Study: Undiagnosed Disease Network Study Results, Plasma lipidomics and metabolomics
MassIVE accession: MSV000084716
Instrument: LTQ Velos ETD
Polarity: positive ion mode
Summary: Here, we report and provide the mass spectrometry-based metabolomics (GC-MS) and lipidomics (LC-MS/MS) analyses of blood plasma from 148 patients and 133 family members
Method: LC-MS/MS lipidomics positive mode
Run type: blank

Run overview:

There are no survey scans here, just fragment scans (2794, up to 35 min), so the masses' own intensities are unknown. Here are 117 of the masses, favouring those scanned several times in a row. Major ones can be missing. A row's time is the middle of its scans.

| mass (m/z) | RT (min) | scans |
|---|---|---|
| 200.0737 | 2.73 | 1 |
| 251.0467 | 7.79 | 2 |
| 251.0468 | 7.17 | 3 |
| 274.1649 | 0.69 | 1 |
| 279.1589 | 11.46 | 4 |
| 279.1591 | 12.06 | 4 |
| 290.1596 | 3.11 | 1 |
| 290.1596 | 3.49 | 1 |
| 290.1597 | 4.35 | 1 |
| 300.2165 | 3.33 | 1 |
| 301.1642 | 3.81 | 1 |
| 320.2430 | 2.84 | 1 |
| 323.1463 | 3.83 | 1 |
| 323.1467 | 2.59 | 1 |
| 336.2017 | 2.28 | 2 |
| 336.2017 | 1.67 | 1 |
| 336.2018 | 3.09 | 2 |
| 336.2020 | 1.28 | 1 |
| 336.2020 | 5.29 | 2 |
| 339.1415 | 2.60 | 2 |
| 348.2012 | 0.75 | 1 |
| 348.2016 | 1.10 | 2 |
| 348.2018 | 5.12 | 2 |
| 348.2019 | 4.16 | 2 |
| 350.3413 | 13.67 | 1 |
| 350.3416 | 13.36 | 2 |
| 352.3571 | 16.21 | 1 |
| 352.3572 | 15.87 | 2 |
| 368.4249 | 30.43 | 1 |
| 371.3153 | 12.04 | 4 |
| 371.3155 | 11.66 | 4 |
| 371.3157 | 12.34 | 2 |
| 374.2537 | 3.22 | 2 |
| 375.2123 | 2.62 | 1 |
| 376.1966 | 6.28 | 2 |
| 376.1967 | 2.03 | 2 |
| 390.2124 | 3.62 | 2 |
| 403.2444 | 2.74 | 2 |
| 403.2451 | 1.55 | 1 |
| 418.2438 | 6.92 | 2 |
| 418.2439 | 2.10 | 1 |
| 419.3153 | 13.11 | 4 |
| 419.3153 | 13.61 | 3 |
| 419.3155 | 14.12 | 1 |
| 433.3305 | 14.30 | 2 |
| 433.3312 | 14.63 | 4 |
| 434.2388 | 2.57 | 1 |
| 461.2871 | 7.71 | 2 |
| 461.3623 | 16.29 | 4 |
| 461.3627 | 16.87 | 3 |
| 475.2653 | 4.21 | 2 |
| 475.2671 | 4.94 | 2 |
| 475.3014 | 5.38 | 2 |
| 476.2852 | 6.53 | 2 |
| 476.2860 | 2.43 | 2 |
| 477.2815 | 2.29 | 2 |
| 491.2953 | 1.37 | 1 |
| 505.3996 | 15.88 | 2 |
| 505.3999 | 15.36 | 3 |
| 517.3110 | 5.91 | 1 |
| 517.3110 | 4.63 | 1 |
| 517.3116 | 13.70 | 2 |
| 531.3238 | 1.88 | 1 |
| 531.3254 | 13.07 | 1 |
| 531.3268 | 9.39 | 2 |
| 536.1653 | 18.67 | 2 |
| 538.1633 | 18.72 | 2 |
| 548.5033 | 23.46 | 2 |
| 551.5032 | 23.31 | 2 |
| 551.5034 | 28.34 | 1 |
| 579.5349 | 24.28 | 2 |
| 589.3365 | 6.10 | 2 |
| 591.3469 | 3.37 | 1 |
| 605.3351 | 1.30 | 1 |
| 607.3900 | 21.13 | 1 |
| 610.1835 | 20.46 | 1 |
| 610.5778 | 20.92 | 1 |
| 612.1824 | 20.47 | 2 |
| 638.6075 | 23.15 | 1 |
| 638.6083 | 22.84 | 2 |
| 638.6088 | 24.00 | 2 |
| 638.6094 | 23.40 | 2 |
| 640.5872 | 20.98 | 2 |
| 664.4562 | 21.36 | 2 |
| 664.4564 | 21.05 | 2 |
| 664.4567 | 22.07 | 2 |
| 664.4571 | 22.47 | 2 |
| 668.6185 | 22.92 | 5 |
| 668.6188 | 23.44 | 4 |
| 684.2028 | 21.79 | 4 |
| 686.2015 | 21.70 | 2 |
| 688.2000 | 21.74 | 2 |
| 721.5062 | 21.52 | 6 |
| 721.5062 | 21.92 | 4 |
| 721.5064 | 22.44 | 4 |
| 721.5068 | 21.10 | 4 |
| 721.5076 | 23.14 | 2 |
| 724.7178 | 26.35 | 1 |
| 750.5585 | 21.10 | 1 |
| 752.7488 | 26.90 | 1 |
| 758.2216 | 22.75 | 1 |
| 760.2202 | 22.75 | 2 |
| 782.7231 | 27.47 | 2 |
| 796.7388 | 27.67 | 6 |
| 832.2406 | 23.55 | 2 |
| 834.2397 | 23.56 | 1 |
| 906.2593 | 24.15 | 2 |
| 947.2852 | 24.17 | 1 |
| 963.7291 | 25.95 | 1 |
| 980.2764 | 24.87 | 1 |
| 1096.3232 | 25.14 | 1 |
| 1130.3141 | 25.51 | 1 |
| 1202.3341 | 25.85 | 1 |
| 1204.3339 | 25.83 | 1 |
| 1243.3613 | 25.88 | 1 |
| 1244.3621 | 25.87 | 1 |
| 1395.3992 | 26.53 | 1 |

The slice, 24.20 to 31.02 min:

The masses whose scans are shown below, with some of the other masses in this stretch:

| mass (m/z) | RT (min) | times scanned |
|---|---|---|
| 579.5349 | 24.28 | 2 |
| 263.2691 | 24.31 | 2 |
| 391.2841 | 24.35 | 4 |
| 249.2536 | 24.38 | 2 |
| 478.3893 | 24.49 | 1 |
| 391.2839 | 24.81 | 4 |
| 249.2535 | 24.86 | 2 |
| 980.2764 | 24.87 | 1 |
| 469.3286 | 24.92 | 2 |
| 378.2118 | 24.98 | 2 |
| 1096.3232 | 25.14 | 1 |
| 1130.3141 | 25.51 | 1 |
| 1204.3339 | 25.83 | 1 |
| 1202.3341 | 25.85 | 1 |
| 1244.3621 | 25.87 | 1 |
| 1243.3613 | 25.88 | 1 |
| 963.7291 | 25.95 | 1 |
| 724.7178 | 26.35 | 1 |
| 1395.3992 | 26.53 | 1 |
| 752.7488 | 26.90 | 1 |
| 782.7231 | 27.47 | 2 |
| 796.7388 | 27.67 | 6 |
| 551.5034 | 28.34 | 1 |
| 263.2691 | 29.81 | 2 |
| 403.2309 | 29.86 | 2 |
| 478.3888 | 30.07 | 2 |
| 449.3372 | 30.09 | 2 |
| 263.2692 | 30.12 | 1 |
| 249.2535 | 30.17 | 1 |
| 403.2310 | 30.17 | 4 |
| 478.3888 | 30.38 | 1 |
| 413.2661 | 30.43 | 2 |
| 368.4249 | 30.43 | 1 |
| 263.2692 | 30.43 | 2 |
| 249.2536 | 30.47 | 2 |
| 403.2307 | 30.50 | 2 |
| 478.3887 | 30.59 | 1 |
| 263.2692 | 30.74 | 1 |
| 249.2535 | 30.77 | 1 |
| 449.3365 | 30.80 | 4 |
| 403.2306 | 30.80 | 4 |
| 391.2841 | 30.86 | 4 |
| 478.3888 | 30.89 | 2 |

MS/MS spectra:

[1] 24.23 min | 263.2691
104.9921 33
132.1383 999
Best ion formula, uncertain: C14H35N2O2+. Confidence 0.74.
Annotated peaks: 132.1383 = C7H18NO+ loss of C7H17NO

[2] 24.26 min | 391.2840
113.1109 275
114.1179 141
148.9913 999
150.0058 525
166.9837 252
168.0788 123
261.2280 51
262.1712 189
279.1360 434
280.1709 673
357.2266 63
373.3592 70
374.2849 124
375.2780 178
Best ion formula, uncertain: C24H39O4+. A better scan would help confirm this. Much of the strong signal is not assigned to this ion.

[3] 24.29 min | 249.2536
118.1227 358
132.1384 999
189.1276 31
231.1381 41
Small ions: 132.1384 C7H18NO+, 118.1227 C6H16NO+.

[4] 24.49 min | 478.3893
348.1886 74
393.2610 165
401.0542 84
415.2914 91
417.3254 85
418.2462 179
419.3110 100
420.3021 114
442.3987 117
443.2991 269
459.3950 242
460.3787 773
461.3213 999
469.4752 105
Best ion formula, uncertain: C29H52NO4+. Much of the strong signal is not assigned to this ion.

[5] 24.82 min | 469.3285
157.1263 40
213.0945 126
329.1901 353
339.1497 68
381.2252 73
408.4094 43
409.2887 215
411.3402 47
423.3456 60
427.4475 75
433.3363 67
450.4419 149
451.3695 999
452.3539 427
Best ion formula, uncertain: C28H46NaO4+. Another ion of the same compound would help confirm this.

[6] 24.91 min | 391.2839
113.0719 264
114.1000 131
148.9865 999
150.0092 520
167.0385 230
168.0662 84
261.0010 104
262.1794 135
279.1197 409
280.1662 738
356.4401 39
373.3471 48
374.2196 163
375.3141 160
Best ion formula, uncertain: C24H39O4+. Much of the strong signal is not assigned to this ion.

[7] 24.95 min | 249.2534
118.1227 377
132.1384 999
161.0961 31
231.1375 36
Small ions: 132.1384 C7H18NO+, 118.1227 C6H16NO+.

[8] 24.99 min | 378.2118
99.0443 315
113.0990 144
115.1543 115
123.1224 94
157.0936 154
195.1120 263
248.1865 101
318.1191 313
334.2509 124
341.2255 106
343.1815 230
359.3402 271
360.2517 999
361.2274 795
Best ion formula, uncertain: C17H32NO8+. A better scan would help confirm this. Much of the strong signal is not assigned to this ion.

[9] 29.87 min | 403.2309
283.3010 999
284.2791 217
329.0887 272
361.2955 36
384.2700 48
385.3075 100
Best ion formula, uncertain: C20H35O8+. A better scan would help confirm this. Much of the strong signal is not assigned to this ion.

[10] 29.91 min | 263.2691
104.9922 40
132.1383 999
Best ion formula, uncertain: C14H35N2O2+. Confidence 0.74.
Annotated peaks: 132.1383 = C7H18NO+ loss of C7H17NO

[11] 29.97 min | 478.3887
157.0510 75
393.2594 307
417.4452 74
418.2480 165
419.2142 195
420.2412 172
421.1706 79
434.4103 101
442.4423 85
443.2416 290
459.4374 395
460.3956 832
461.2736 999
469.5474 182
Best ion formula, uncertain: C29H52NO4+. A better scan would help confirm this. Much of the strong signal is not assigned to this ion.

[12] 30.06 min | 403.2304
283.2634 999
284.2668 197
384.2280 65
Formula candidates: C24H35O3S+, score 0.10.

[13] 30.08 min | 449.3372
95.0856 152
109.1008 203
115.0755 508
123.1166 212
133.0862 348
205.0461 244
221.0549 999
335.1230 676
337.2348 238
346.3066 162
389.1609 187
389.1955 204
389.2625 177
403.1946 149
Best ion formula, uncertain: C26H45N2O4+.

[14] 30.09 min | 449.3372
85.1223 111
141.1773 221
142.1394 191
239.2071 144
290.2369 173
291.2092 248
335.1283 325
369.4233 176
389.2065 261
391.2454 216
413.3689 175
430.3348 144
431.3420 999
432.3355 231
Best ion formula, uncertain: C26H45N2O4+. A better scan would help confirm this. Much of the strong signal is not assigned to this ion.

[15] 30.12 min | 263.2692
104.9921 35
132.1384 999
Best ion formula, uncertain: C14H35N2O2+. Confidence 0.74.
Annotated peaks: 132.1384 = C7H18NO+ loss of C7H17NO

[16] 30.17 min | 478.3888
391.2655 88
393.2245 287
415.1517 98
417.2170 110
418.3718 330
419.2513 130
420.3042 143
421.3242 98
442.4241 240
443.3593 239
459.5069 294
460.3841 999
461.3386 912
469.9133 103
Best ion formula, uncertain: C29H52NO4+. Much of the strong signal is not assigned to this ion.

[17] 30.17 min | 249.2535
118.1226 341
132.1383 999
Small ions: 132.1383 C7H18NO+, 118.1226 C6H16NO+.

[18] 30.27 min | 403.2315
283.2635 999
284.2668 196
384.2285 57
Formula candidates: C20H35O8+, score 0.09.

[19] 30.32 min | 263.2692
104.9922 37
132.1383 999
Best ion formula, uncertain: C14H35N2O2+. Confidence 0.74.
Annotated peaks: 132.1383 = C7H18NO+ loss of C7H17NO

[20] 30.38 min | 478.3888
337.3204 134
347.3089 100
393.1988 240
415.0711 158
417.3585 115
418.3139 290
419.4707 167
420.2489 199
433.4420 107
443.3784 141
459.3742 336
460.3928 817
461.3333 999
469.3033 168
Best ion formula, uncertain: C29H52NO4+. A better scan would help confirm this. Much of the strong signal is not assigned to this ion.

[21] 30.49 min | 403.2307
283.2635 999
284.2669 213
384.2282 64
Formula candidates: C24H35O3S+, score 0.09.

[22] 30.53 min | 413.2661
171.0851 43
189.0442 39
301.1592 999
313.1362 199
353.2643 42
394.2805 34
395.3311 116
Best ion formula, uncertain: C24H38NaO4+. A better scan would help confirm this. Much of the strong signal is not assigned to this ion.

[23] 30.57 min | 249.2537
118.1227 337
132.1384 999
Small ions: 132.1384 C7H18NO+, 118.1227 C6H16NO+.

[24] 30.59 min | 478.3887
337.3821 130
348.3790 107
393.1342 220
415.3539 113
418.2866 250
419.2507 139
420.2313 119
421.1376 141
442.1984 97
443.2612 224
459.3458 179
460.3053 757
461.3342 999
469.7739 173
Best ion formula, uncertain: C29H52NO4+. Much of the strong signal is not assigned to this ion.

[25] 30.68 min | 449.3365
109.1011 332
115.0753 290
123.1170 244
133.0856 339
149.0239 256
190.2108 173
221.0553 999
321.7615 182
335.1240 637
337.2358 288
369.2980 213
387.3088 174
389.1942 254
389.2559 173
Best ion formula, uncertain: C26H45N2O4+. A better scan would help confirm this.

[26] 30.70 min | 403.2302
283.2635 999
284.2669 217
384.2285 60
Formula candidates: C24H35O3S+, score 0.25.

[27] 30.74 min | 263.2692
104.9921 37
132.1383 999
Best ion formula, uncertain: C14H35N2O2+. Confidence 0.74.
Annotated peaks: 132.1383 = C7H18NO+ loss of C7H17NO

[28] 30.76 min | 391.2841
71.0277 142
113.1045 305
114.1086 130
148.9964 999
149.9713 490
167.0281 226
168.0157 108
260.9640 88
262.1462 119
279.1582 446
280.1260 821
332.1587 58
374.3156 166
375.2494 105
Ion C24H39O4+, likely [M+H]+ of C24H38O4; structure open. Much of the strong signal is not assigned to this ion.

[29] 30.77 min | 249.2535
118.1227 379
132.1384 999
Small ions: 132.1384 C7H18NO+, 118.1227 C6H16NO+.

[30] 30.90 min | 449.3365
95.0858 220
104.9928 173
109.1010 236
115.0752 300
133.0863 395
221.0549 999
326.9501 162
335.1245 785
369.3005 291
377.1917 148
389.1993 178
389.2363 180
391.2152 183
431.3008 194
Best ion formula, uncertain: C26H45N2O4+. A better scan would help confirm this.

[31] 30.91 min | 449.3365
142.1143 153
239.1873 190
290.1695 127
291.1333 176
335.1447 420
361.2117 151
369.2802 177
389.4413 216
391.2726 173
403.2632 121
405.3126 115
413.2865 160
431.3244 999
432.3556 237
Best ion formula, uncertain: C26H45N2O4+. A better scan would help confirm this.

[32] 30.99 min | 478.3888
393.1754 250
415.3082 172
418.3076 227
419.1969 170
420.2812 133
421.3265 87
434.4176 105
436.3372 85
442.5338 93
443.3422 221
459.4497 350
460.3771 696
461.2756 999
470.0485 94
Best ion formula, uncertain: C29H52NO4+.

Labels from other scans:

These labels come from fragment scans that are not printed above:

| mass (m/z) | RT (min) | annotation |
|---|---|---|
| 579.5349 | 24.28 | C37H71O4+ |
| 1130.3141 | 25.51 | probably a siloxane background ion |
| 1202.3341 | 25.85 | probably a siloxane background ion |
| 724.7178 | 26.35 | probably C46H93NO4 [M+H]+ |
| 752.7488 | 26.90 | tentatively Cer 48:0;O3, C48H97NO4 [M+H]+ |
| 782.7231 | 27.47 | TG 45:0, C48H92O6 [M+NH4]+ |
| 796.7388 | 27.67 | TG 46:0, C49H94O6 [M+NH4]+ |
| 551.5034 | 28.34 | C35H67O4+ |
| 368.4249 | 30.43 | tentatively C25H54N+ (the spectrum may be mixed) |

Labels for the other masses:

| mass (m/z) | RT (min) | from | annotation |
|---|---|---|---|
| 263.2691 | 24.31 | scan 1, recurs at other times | tentatively C14H35N2O2+ (perhaps background, or a peak's tail) |
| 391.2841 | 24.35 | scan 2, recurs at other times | tentatively C24H39O4+ (the spectrum may be mixed) (perhaps background, or a peak's tail) |
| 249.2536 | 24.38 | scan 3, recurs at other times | unlabelled (perhaps background, or a peak's tail) |
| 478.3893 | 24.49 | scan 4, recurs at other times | tentatively C29H52NO4+ (the spectrum may be mixed) (perhaps background, or a peak's tail) |
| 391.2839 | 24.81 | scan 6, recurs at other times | tentatively C24H39O4+ (the spectrum may be mixed) (perhaps background, or a peak's tail) |
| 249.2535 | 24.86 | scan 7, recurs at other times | unlabelled (perhaps background, or a peak's tail) |
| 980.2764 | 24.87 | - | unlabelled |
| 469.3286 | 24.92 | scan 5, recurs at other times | tentatively C28H46NaO4+ (perhaps background, or a peak's tail) |
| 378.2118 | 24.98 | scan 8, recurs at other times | tentatively C17H32NO8+ (the spectrum may be mixed) (perhaps background, or a peak's tail) |
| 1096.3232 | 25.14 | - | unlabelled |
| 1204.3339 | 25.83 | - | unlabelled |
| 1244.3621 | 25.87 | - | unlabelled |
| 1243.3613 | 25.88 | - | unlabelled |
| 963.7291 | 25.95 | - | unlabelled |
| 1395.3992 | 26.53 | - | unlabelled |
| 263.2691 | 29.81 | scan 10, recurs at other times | tentatively C14H35N2O2+ (perhaps background, or a peak's tail) |
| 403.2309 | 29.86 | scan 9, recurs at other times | tentatively C20H35O8+ (the spectrum may be mixed) (perhaps background, or a peak's tail) |
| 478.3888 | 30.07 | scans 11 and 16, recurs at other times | tentatively C29H52NO4+ (the spectrum may be mixed) (perhaps background, or a peak's tail) |
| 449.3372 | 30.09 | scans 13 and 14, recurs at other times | tentatively C26H45N2O4+ (perhaps background, or a peak's tail) |
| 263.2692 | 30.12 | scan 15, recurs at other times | tentatively C14H35N2O2+ (perhaps background, or a peak's tail) |
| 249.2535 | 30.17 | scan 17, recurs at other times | unlabelled (perhaps background, or a peak's tail) |
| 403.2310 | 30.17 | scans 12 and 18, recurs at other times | unlabelled (perhaps background, or a peak's tail) |
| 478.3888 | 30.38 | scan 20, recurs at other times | tentatively C29H52NO4+ (the spectrum may be mixed) (perhaps background, or a peak's tail) |
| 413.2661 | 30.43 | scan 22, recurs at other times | tentatively C24H38NaO4+ (the spectrum may be mixed) (perhaps background, or a peak's tail) |
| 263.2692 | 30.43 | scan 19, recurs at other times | tentatively C14H35N2O2+ (perhaps background, or a peak's tail) |
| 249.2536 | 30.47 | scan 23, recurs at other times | unlabelled (perhaps background, or a peak's tail) |
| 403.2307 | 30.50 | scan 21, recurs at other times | unlabelled (perhaps background, or a peak's tail) |
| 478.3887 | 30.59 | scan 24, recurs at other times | tentatively C29H52NO4+ (the spectrum may be mixed) (perhaps background, or a peak's tail) |
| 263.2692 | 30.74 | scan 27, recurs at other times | tentatively C14H35N2O2+ (perhaps background, or a peak's tail) |
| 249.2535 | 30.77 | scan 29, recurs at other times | unlabelled (perhaps background, or a peak's tail) |
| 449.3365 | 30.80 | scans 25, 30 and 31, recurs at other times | tentatively C26H45N2O4+ (perhaps background, or a peak's tail) |
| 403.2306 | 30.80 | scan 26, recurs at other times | unlabelled (perhaps background, or a peak's tail) |
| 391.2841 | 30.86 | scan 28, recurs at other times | probably C24H38O4 [M+H]+ (the spectrum may be mixed) (perhaps background, or a peak's tail) |
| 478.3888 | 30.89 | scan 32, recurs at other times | tentatively C29H52NO4+ (perhaps background, or a peak's tail) |